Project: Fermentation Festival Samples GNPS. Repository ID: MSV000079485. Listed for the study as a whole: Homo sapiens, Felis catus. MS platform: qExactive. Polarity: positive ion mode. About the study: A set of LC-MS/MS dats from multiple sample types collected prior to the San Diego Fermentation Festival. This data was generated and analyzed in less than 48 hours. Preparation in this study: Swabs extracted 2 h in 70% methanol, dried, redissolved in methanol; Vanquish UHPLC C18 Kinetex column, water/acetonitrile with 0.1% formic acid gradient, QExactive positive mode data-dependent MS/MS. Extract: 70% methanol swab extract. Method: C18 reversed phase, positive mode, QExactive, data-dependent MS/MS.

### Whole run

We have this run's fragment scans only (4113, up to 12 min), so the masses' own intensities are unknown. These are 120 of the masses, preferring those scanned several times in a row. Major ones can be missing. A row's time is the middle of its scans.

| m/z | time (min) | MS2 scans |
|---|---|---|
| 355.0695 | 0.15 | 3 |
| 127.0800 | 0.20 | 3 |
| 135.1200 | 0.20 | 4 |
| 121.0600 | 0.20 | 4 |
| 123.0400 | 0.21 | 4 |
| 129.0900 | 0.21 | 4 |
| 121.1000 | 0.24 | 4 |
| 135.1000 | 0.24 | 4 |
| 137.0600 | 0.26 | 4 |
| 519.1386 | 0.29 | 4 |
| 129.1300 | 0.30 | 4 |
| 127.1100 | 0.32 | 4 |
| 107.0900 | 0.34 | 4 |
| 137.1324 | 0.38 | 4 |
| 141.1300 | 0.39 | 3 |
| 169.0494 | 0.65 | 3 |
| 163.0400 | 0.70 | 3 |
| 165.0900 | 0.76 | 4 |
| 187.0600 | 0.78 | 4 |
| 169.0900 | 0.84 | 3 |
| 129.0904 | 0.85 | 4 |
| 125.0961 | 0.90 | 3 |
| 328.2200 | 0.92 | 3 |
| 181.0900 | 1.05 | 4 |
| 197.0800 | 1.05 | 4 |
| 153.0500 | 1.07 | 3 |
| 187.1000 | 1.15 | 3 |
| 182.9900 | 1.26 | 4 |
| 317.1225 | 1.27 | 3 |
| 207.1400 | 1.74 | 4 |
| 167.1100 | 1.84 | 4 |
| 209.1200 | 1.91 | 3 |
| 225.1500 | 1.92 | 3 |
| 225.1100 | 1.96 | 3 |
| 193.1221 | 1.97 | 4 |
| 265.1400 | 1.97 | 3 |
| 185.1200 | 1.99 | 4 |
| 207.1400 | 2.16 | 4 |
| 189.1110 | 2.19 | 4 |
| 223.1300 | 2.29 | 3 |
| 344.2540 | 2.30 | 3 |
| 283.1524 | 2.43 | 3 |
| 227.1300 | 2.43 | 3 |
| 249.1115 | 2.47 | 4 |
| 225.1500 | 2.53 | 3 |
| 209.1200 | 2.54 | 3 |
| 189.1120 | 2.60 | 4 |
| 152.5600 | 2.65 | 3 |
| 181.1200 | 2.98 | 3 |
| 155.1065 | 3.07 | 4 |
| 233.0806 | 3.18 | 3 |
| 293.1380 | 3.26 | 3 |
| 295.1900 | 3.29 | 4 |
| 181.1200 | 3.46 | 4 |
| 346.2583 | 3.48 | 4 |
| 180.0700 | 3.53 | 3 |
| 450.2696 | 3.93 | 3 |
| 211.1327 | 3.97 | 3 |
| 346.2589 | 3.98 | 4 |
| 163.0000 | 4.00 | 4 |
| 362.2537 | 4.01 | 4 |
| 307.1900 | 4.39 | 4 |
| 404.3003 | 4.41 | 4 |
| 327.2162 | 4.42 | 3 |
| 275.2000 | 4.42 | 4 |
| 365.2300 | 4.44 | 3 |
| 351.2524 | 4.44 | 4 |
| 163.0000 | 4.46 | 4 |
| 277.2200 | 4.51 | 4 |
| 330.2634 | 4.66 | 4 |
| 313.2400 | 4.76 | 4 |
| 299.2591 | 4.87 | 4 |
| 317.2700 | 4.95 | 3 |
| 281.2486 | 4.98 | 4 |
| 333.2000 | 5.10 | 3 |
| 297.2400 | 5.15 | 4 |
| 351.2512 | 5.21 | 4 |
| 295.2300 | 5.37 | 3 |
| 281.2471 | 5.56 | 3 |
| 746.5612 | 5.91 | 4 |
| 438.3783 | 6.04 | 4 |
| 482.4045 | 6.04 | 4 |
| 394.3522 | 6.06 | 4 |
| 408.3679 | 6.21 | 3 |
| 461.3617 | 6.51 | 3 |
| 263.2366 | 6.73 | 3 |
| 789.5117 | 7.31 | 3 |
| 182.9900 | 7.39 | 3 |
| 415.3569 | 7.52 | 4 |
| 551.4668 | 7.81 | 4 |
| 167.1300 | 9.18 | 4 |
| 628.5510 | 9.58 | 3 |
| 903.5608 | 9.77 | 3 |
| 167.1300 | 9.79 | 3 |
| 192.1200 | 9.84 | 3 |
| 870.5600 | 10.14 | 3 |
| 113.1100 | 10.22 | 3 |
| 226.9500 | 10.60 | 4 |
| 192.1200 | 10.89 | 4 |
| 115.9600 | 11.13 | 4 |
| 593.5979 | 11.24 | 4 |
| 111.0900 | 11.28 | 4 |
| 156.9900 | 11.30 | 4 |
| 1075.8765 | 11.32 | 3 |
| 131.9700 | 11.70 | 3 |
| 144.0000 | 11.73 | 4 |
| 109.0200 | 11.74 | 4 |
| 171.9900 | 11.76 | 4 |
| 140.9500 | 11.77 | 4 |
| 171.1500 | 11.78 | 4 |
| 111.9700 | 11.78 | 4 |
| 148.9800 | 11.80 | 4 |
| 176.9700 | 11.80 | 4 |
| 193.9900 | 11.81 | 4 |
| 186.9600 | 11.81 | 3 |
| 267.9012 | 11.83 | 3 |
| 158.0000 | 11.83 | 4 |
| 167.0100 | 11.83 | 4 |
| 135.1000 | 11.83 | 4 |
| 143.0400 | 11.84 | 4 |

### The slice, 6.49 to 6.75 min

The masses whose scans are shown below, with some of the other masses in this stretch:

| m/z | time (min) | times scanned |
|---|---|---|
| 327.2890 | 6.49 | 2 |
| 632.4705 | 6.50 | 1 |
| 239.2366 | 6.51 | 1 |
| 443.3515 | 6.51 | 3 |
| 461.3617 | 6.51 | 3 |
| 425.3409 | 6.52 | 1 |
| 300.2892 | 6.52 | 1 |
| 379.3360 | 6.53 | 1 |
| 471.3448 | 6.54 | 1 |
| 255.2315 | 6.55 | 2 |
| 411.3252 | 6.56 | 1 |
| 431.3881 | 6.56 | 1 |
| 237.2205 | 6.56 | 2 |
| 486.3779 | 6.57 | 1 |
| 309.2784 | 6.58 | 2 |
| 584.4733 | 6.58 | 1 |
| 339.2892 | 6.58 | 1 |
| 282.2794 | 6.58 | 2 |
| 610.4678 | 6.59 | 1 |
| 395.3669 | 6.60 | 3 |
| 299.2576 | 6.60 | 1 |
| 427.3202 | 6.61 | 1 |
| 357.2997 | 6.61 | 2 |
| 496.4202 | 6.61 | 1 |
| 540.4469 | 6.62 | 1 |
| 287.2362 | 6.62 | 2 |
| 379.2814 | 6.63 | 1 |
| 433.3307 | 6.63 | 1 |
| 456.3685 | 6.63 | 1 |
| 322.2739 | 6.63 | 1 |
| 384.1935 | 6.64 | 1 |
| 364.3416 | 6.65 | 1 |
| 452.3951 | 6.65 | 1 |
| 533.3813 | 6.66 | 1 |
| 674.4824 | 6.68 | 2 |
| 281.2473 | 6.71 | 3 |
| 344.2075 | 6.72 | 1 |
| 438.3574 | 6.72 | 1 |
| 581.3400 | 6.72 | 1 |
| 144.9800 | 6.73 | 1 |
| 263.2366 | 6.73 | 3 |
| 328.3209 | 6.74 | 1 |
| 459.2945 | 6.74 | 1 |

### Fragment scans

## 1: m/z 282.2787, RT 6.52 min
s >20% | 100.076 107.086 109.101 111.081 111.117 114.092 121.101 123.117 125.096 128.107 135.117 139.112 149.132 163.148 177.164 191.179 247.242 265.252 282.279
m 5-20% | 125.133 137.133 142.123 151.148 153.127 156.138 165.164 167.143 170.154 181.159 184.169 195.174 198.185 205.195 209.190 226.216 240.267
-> [M+H]+ of C18H35NO. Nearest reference: FA 18:1 amide; the fit is partial. The chain is known only by its carbons and double bonds.
Annotated peaks: 100.076 C5H10NO+ loss of C13H26 | 107.086 C8H11+ | 109.101 C8H13+ loss of C10H23NO | 111.081 C7H11O+ loss of C11H25N | 111.117 C8H15+ loss of C10H21NO | 114.092 C6H12NO+ loss of C12H24 | 123.117 C9H15+ loss of C9H21NO | 125.096 C8H13O+ loss of C10H23N | 125.133 C9H17+ loss of C9H19NO | 128.107 C7H14NO+ loss of C11H22 | 135.117 C10H15+ | 137.133 C10H17+ loss of C8H19NO | 139.112 C9H15O+ loss of C9H21N | 142.123 C8H16NO+ loss of C10H20 | 149.132 C11H17+ | 151.148 C11H19+ loss of C7H17NO | 153.127 C10H17O+ loss of C8H19N | 156.138 C9H18NO+ loss of C9H18 | 165.164 C12H21+ loss of C6H15NO | 167.143 C11H19O+ loss of C7H17N | 170.154 C10H20NO+ loss of C8H16 | 181.159 C12H21O+ loss of C6H15N | 184.169 C11H22NO+ loss of C7H14 | 195.174 C13H23O+ loss of C5H13N | 198.185 C12H24NO+ loss of C6H12 | 226.216 C14H28NO+ loss of C4H8 | 247.242 C18H31+ loss of H2O + NH3 | 265.252 C18H33O+ loss of NH3 | 282.279 precursor

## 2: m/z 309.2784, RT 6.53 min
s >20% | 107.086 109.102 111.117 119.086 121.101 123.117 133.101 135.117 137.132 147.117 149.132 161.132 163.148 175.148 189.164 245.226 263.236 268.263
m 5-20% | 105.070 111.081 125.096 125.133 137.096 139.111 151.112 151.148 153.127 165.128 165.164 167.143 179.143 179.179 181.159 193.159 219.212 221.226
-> [M+H]+ of C20H36O2. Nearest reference: FA 18:2 ethyl ester; the fit is partial. Double-bond position and branching are not determined.
Annotated peaks: 105.070 C8H9+ | 107.086 C8H11+ | 109.102 C8H13+ | 111.081 C7H11O+ loss of C13H26O | 111.117 C8H15+ loss of C12H22O2 | 119.086 C9H11+ | 123.117 C9H15+ loss of C11H22O2 | 125.096 C8H13O+ loss of C12H24O | 125.133 C9H17+ loss of C11H20O2 | 133.101 C10H13+ | 135.117 C10H15+ loss of C10H22O2 | 137.096 C9H13O+ loss of C11H24O | 137.132 C10H17+ loss of C10H20O2 | 139.111 C9H15O+ loss of C11H22O | 147.117 C11H15+ | 149.132 C11H17+ loss of C9H20O2 | 151.148 C11H19+ loss of C9H18O2 | 153.127 C10H17O+ loss of C10H20O | 161.132 C12H17+ | 163.148 C12H19+ loss of C8H18O2 | 165.128 C11H17O+ loss of C9H20O | 165.164 C12H21+ loss of C8H16O2 | 167.143 C11H19O+ loss of C9H18O | 179.143 C12H19O+ loss of C8H18O | 179.179 C13H23+ loss of C7H14O2 | 181.159 C12H21O+ loss of C8H16O | 193.159 C13H21O+ loss of C7H16O | 221.226 C16H29+ loss of C4H8O2 | 245.226 C18H29+ | 263.236 C18H31O+ loss of C2H6O

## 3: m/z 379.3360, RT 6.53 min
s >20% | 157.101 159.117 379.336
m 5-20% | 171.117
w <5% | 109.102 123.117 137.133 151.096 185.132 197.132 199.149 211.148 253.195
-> By mass alone: 171.117 C13H15+, 159.117 C12H15+, 157.101 C12H13+, 137.133 C10H17+, 123.117 C9H15+, 109.102 C8H13+. Formula: undetermined. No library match.

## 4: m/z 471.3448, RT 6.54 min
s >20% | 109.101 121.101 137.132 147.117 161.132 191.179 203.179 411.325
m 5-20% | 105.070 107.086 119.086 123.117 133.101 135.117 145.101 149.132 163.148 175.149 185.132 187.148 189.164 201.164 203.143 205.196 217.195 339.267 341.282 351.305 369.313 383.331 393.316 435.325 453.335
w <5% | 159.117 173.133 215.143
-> By mass alone: 163.148 C12H19+, 161.132 C12H17+, 149.132 C11H17+, 147.117 C11H15+, 145.101 C11H13+, 137.132 C10H17+, 135.117 C10H15+, 133.101 C10H13+, 123.117 C9H15+, 119.086 C9H11+, 109.101 C8H13+, 107.086 C8H11+, 105.070 C8H9+. Formula: undetermined. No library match.

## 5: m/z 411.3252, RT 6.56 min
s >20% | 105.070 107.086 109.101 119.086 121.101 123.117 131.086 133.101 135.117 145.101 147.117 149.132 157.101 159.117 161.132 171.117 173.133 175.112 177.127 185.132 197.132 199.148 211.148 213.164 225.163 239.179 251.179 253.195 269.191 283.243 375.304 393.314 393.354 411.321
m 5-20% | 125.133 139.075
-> By mass alone: 173.133 C13H17+, 171.117 C13H15+, 161.132 C12H17+, 159.117 C12H15+, 157.101 C12H13+, 149.132 C11H17+, 147.117 C11H15+, 145.101 C11H13+, 135.117 C10H15+, 133.101 C10H13+, 131.086 C10H11+, 125.133 C9H17+, 123.117 C9H15+, 119.086 C9H11+, 109.101 C8H13+, 107.086 C8H11+, 105.070 C8H9+. Formula: undetermined. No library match.

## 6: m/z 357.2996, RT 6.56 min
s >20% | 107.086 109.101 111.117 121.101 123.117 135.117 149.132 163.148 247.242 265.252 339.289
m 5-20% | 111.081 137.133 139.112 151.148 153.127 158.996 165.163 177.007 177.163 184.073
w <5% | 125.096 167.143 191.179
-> C21H40O4, [M+H]+: MG 18:1 or an isomer (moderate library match). Double-bond position and branching are not determined.
Annotated peaks: 107.086 C8H11+ | 109.101 C8H13+ | 111.081 C7H11O+ | 111.117 C8H15+ | 123.117 C9H15+ | 125.096 C8H13O+ | 135.117 C10H15+ | 137.133 C10H17+ | 139.112 C9H15O+ | 149.132 C11H17+ | 151.148 C11H19+ | 153.127 C10H17O+ | 163.148 C12H19+ | 165.163 C12H21+ loss of C9H20O4 | 167.143 C11H19O+ loss of C10H22O3 | 177.163 C13H21+ | 191.179 C14H23+ | 247.242 C18H31+ | 265.252 C18H33O+ loss of C3H8O3 | 339.289 C21H39O3+ loss of H2O

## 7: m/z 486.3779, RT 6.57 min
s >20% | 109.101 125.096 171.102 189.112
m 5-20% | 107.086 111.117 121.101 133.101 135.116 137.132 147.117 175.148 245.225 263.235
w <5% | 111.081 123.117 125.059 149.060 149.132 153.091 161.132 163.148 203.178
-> By mass alone: 171.102 C9H15O3+, 147.117 C11H15+, 137.132 C10H17+, 135.116 C10H15+, 133.101 C10H13+, 111.117 C8H15+, 109.101 C8H13+, 107.086 C8H11+. Formula: undetermined. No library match.

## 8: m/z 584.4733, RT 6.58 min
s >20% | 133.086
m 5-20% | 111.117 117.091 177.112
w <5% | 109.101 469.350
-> By mass alone: 133.086 C6H13O3+, 117.091 C6H13O2+, 111.117 C8H15+. Possible markers: 133.086 (polyethylene glycol unit). Formula: undetermined. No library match.

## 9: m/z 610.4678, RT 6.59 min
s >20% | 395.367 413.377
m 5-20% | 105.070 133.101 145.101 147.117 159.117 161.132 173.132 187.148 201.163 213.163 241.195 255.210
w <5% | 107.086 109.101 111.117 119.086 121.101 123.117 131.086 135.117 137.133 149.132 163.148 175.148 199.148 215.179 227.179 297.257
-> By mass alone: 173.132 C13H17+, 161.132 C12H17+, 159.117 C12H15+, 147.117 C11H15+, 145.101 C11H13+, 133.101 C10H13+, 105.070 C8H9+. Formula: undetermined. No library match.

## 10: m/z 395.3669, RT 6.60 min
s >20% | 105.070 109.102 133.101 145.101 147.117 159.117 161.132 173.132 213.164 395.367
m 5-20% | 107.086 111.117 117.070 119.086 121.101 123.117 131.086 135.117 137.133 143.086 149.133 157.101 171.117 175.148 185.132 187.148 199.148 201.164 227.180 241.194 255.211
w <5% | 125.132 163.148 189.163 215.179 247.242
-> By mass alone: 173.132 C13H17+, 171.117 C13H15+, 163.148 C12H19+, 161.132 C12H17+, 159.117 C12H15+, 157.101 C12H13+, 149.133 C11H17+, 147.117 C11H15+, 145.101 C11H13+, 143.086 C11H11+, 137.133 C10H17+, 135.117 C10H15+, 133.101 C10H13+, 131.086 C10H11+, 125.132 C9H17+, 123.117 C9H15+, 119.086 C9H11+, 117.070 C9H9+, 111.117 C8H15+, 109.102 C8H13+, 107.086 C8H11+, 105.070 C8H9+. Formula: undetermined. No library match.

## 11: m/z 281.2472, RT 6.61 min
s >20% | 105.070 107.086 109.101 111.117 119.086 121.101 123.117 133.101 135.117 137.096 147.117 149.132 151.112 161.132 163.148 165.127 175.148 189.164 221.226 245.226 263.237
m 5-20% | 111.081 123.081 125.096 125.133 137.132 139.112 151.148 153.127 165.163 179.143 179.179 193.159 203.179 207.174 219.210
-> Level 3: C18H32O2 | [M+H]+ | FA 18:2 or isomer.
Annotated peaks: 105.070 C8H9+ | 107.086 C8H11+ loss of C10H22O2 | 109.101 C8H13+ loss of C10H20O2 | 111.081 C7H11O+ loss of C11H22O | 111.117 C8H15+ loss of C10H18O2 | 119.086 C9H11+ | 123.117 C9H15+ loss of C9H18O2 | 125.096 C8H13O+ loss of C10H20O | 125.133 C9H17+ loss of C9H16O2 | 133.101 C10H13+ | 135.117 C10H15+ loss of C8H18O2 | 137.096 C9H13O+ loss of C9H20O | 137.132 C10H17+ loss of C8H16O2 | 139.112 C9H15O+ loss of C9H18O | 147.117 C11H15+ | 149.132 C11H17+ loss of C7H16O2 | 151.112 C10H15O+ loss of C8H18O | 151.148 C11H19+ loss of C7H14O2 | 153.127 C10H17O+ loss of C8H16O | 163.148 C12H19+ loss of C6H14O2 | 165.127 C11H17O+ loss of C7H16O | 165.163 C12H21+ loss of C6H12O2 | 179.143 C12H19O+ loss of C6H14O | 179.179 C13H23+ loss of C5H10O2 | 193.159 C13H21O+ loss of C5H12O | 207.174 C14H23O+ loss of C4H10O | 219.210 C16H27+ loss of C2H6O2 | 221.226 C16H29+ loss of C2H4O2 | 245.226 C18H29+ loss of 2 H2O | 263.237 C18H31O+ loss of H2O

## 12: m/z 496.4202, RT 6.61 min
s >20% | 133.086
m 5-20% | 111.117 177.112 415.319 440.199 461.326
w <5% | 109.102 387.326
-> By mass alone: 133.086 C6H13O3+, 111.117 C8H15+. Possible markers: 133.086 (polyethylene glycol unit). Formula: undetermined. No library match.

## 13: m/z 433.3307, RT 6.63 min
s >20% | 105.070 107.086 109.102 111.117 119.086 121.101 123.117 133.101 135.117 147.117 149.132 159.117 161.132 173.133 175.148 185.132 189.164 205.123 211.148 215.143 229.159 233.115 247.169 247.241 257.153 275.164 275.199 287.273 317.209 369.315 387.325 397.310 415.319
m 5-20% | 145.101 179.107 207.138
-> By mass alone: 173.133 C13H17+, 161.132 C12H17+, 159.117 C12H15+, 149.132 C11H17+, 147.117 C11H15+, 145.101 C11H13+, 135.117 C10H15+, 133.101 C10H13+, 123.117 C9H15+, 119.086 C9H11+, 111.117 C8H15+, 109.102 C8H13+, 107.086 C8H11+, 105.070 C8H9+. Formula: undetermined. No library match.

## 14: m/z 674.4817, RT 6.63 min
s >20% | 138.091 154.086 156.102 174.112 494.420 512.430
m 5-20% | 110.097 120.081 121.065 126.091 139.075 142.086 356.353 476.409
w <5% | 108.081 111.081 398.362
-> By mass alone: 174.112 C8H16NO3+, 156.102 C8H14NO2+, 154.086 C8H12NO2+, 142.086 C7H12NO2+, 138.091 C8H12NO+, 126.091 C7H12NO+, 121.065 C8H9O+, 120.081 C8H10N+, 110.097 C7H12N+. Formula: undetermined. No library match.

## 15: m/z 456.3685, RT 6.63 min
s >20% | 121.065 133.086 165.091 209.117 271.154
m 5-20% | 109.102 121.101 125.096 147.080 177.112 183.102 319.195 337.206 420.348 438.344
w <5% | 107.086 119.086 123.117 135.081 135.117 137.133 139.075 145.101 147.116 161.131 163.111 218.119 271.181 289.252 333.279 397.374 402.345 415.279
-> By mass alone: 133.086 C6H13O3+, 125.096 C8H13O+, 121.065 C8H9O+, 109.102 C8H13+. Possible markers: 133.086 (polyethylene glycol unit). Formula: undetermined. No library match.

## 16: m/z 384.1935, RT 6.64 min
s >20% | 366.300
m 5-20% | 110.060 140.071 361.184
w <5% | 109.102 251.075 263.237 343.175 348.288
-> By mass alone: 140.071 C7H10NO2+, 110.060 C6H8NO+. Formula: undetermined. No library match.

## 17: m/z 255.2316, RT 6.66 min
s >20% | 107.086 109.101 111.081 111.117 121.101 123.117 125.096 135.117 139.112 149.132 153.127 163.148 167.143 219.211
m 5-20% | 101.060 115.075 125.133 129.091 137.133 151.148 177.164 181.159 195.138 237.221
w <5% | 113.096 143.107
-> [M+H]+ of C16H30O2. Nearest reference: FA 16:1; the fit is partial. Double-bond position and branching are not determined.
Annotated peaks: 107.086 C8H11+ | 109.101 C8H13+ loss of C8H18O2 | 111.081 C7H11O+ loss of C9H20O | 111.117 C8H15+ loss of C8H16O2 | 113.096 C7H13O+ loss of C9H18O | 115.075 C6H11O2+ loss of C10H20 | 123.117 C9H15+ loss of C7H16O2 | 125.096 C8H13O+ loss of C8H18O | 125.133 C9H17+ loss of C7H14O2 | 129.091 C7H13O2+ loss of C9H18 | 135.117 C10H15+ | 137.133 C10H17+ loss of C6H14O2 | 139.112 C9H15O+ loss of C7H16O | 143.107 C8H15O2+ loss of C8H16 | 151.148 C11H19+ loss of C5H12O2 | 153.127 C10H17O+ loss of C6H14O | 167.143 C11H19O+ loss of C5H12O | 177.164 C13H21+ | 181.159 C12H21O+ loss of C4H10O

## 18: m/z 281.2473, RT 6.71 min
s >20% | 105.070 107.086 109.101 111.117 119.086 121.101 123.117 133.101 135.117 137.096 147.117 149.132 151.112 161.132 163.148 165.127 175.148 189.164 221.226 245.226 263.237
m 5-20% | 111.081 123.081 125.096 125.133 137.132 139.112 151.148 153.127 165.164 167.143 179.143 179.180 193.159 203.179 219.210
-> [M+H]+ of C18H32O2. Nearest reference: FA 18:2; the fit is partial. Double-bond position and branching are not determined.
Annotated peaks: 105.070 C8H9+ | 107.086 C8H11+ loss of C10H22O2 | 109.101 C8H13+ loss of C10H20O2 | 111.081 C7H11O+ loss of C11H22O | 111.117 C8H15+ loss of C10H18O2 | 119.086 C9H11+ | 123.117 C9H15+ loss of C9H18O2 | 125.096 C8H13O+ loss of C10H20O | 125.133 C9H17+ loss of C9H16O2 | 133.101 C10H13+ | 135.117 C10H15+ loss of C8H18O2 | 137.096 C9H13O+ loss of C9H20O | 137.132 C10H17+ loss of C8H16O2 | 139.112 C9H15O+ loss of C9H18O | 147.117 C11H15+ | 149.132 C11H17+ loss of C7H16O2 | 151.112 C10H15O+ loss of C8H18O | 151.148 C11H19+ loss of C7H14O2 | 153.127 C10H17O+ loss of C8H16O | 163.148 C12H19+ loss of C6H14O2 | 165.127 C11H17O+ loss of C7H16O | 165.164 C12H21+ loss of C6H12O2 | 167.143 C11H19O+ loss of C7H14O | 179.143 C12H19O+ loss of C6H14O | 179.180 C13H23+ loss of C5H10O2 | 193.159 C13H21O+ loss of C5H12O | 219.210 C16H27+ loss of C2H6O2 | 221.226 C16H29+ loss of C2H4O2 | 245.226 C18H29+ loss of 2 H2O | 263.237 C18H31O+ loss of H2O

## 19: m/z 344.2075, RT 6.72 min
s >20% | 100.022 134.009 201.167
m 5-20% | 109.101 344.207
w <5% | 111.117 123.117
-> By mass alone: 109.101 C8H13+. Formula: undetermined. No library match.

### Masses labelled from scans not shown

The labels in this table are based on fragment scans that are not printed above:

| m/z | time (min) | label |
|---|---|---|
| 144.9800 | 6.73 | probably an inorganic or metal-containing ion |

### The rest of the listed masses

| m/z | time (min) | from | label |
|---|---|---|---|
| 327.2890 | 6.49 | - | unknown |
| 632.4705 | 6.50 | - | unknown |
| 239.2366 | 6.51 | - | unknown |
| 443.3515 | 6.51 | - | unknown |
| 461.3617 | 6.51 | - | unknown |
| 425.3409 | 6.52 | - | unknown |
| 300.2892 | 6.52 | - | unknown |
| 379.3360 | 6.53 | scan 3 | unknown |
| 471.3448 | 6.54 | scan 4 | unknown |
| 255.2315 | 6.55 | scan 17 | tentatively FA 16:1 or an isomer, C16H30O2 [M+H]+ |
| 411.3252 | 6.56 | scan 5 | unknown |
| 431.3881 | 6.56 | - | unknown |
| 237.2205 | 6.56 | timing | probably [M+H-H2O]+ of the molecule that gives 255.2315 (tentatively FA 16:1 or an isomer) |
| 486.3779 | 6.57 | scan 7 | unknown |
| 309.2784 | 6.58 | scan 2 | tentatively FA 18:2 ethyl ester or an isomer, C20H36O2 [M+H]+ |
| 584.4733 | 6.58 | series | probably a PEG-type polymer or detergent, in a series 44.026 Da apart in neutral mass |
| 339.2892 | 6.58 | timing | probably [M+H-H2O]+ of the molecule that gives 357.2997 (tentatively MG 18:1 or an isomer) |
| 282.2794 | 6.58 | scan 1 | tentatively FA 18:1 amide or an isomer, C18H35NO [M+H]+, usually a lab contaminant |
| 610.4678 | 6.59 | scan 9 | unknown |
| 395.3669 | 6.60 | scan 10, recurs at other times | unknown (perhaps background, or a peak's tail) |
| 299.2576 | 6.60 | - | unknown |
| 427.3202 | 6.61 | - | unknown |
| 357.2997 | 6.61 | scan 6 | tentatively MG 18:1 or an isomer, C21H40O4 [M+H]+ |
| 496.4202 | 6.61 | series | probably a PEG-type polymer or detergent, in a series 44.026 Da apart in neutral mass |
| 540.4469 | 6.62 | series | probably a PEG-type polymer or detergent, in a series 44.026 Da apart in neutral mass |
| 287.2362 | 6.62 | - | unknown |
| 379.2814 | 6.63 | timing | probably [M+Na]+ of the molecule that gives 357.2997 (tentatively MG 18:1 or an isomer) |
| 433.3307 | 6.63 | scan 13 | unknown |
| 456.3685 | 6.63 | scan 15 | unknown |
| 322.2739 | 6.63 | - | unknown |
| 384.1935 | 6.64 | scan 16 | unknown |
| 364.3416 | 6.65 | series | probably a PEG-type polymer or detergent, in a series 44.026 Da apart in neutral mass |
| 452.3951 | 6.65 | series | probably a PEG-type polymer or detergent, in a series 44.026 Da apart in neutral mass |
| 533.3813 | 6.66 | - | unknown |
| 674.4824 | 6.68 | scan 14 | unknown |
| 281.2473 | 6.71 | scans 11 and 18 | tentatively FA 18:2 or an isomer, C18H32O2 [M+H]+ |
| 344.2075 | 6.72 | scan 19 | unknown |
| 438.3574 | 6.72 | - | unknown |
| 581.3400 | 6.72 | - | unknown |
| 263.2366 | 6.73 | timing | probably [M+H-H2O]+ of the molecule that gives 281.2473 (tentatively FA 18:2 or an isomer) |
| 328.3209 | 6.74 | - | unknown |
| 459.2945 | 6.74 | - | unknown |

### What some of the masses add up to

- At 6.55 min, 2 masses probably come from one molecule, tentatively FA 16:1 or an isomer (C16H30O2): 255.2315 [M+H]+ and 237.2205 [M+H-H2O]+.
- At 6.61 min, 3 masses probably come from one molecule, tentatively MG 18:1 or an isomer (C21H40O4): 357.2997 [M+H]+, 379.2814 [M+Na]+ and 339.2892 [M+H-H2O]+.
- At 6.71 min, 2 masses probably come from one molecule, tentatively FA 18:2 or an isomer (C18H32O2): 281.2473 [M+H]+ and 263.2366 [M+H-H2O]+.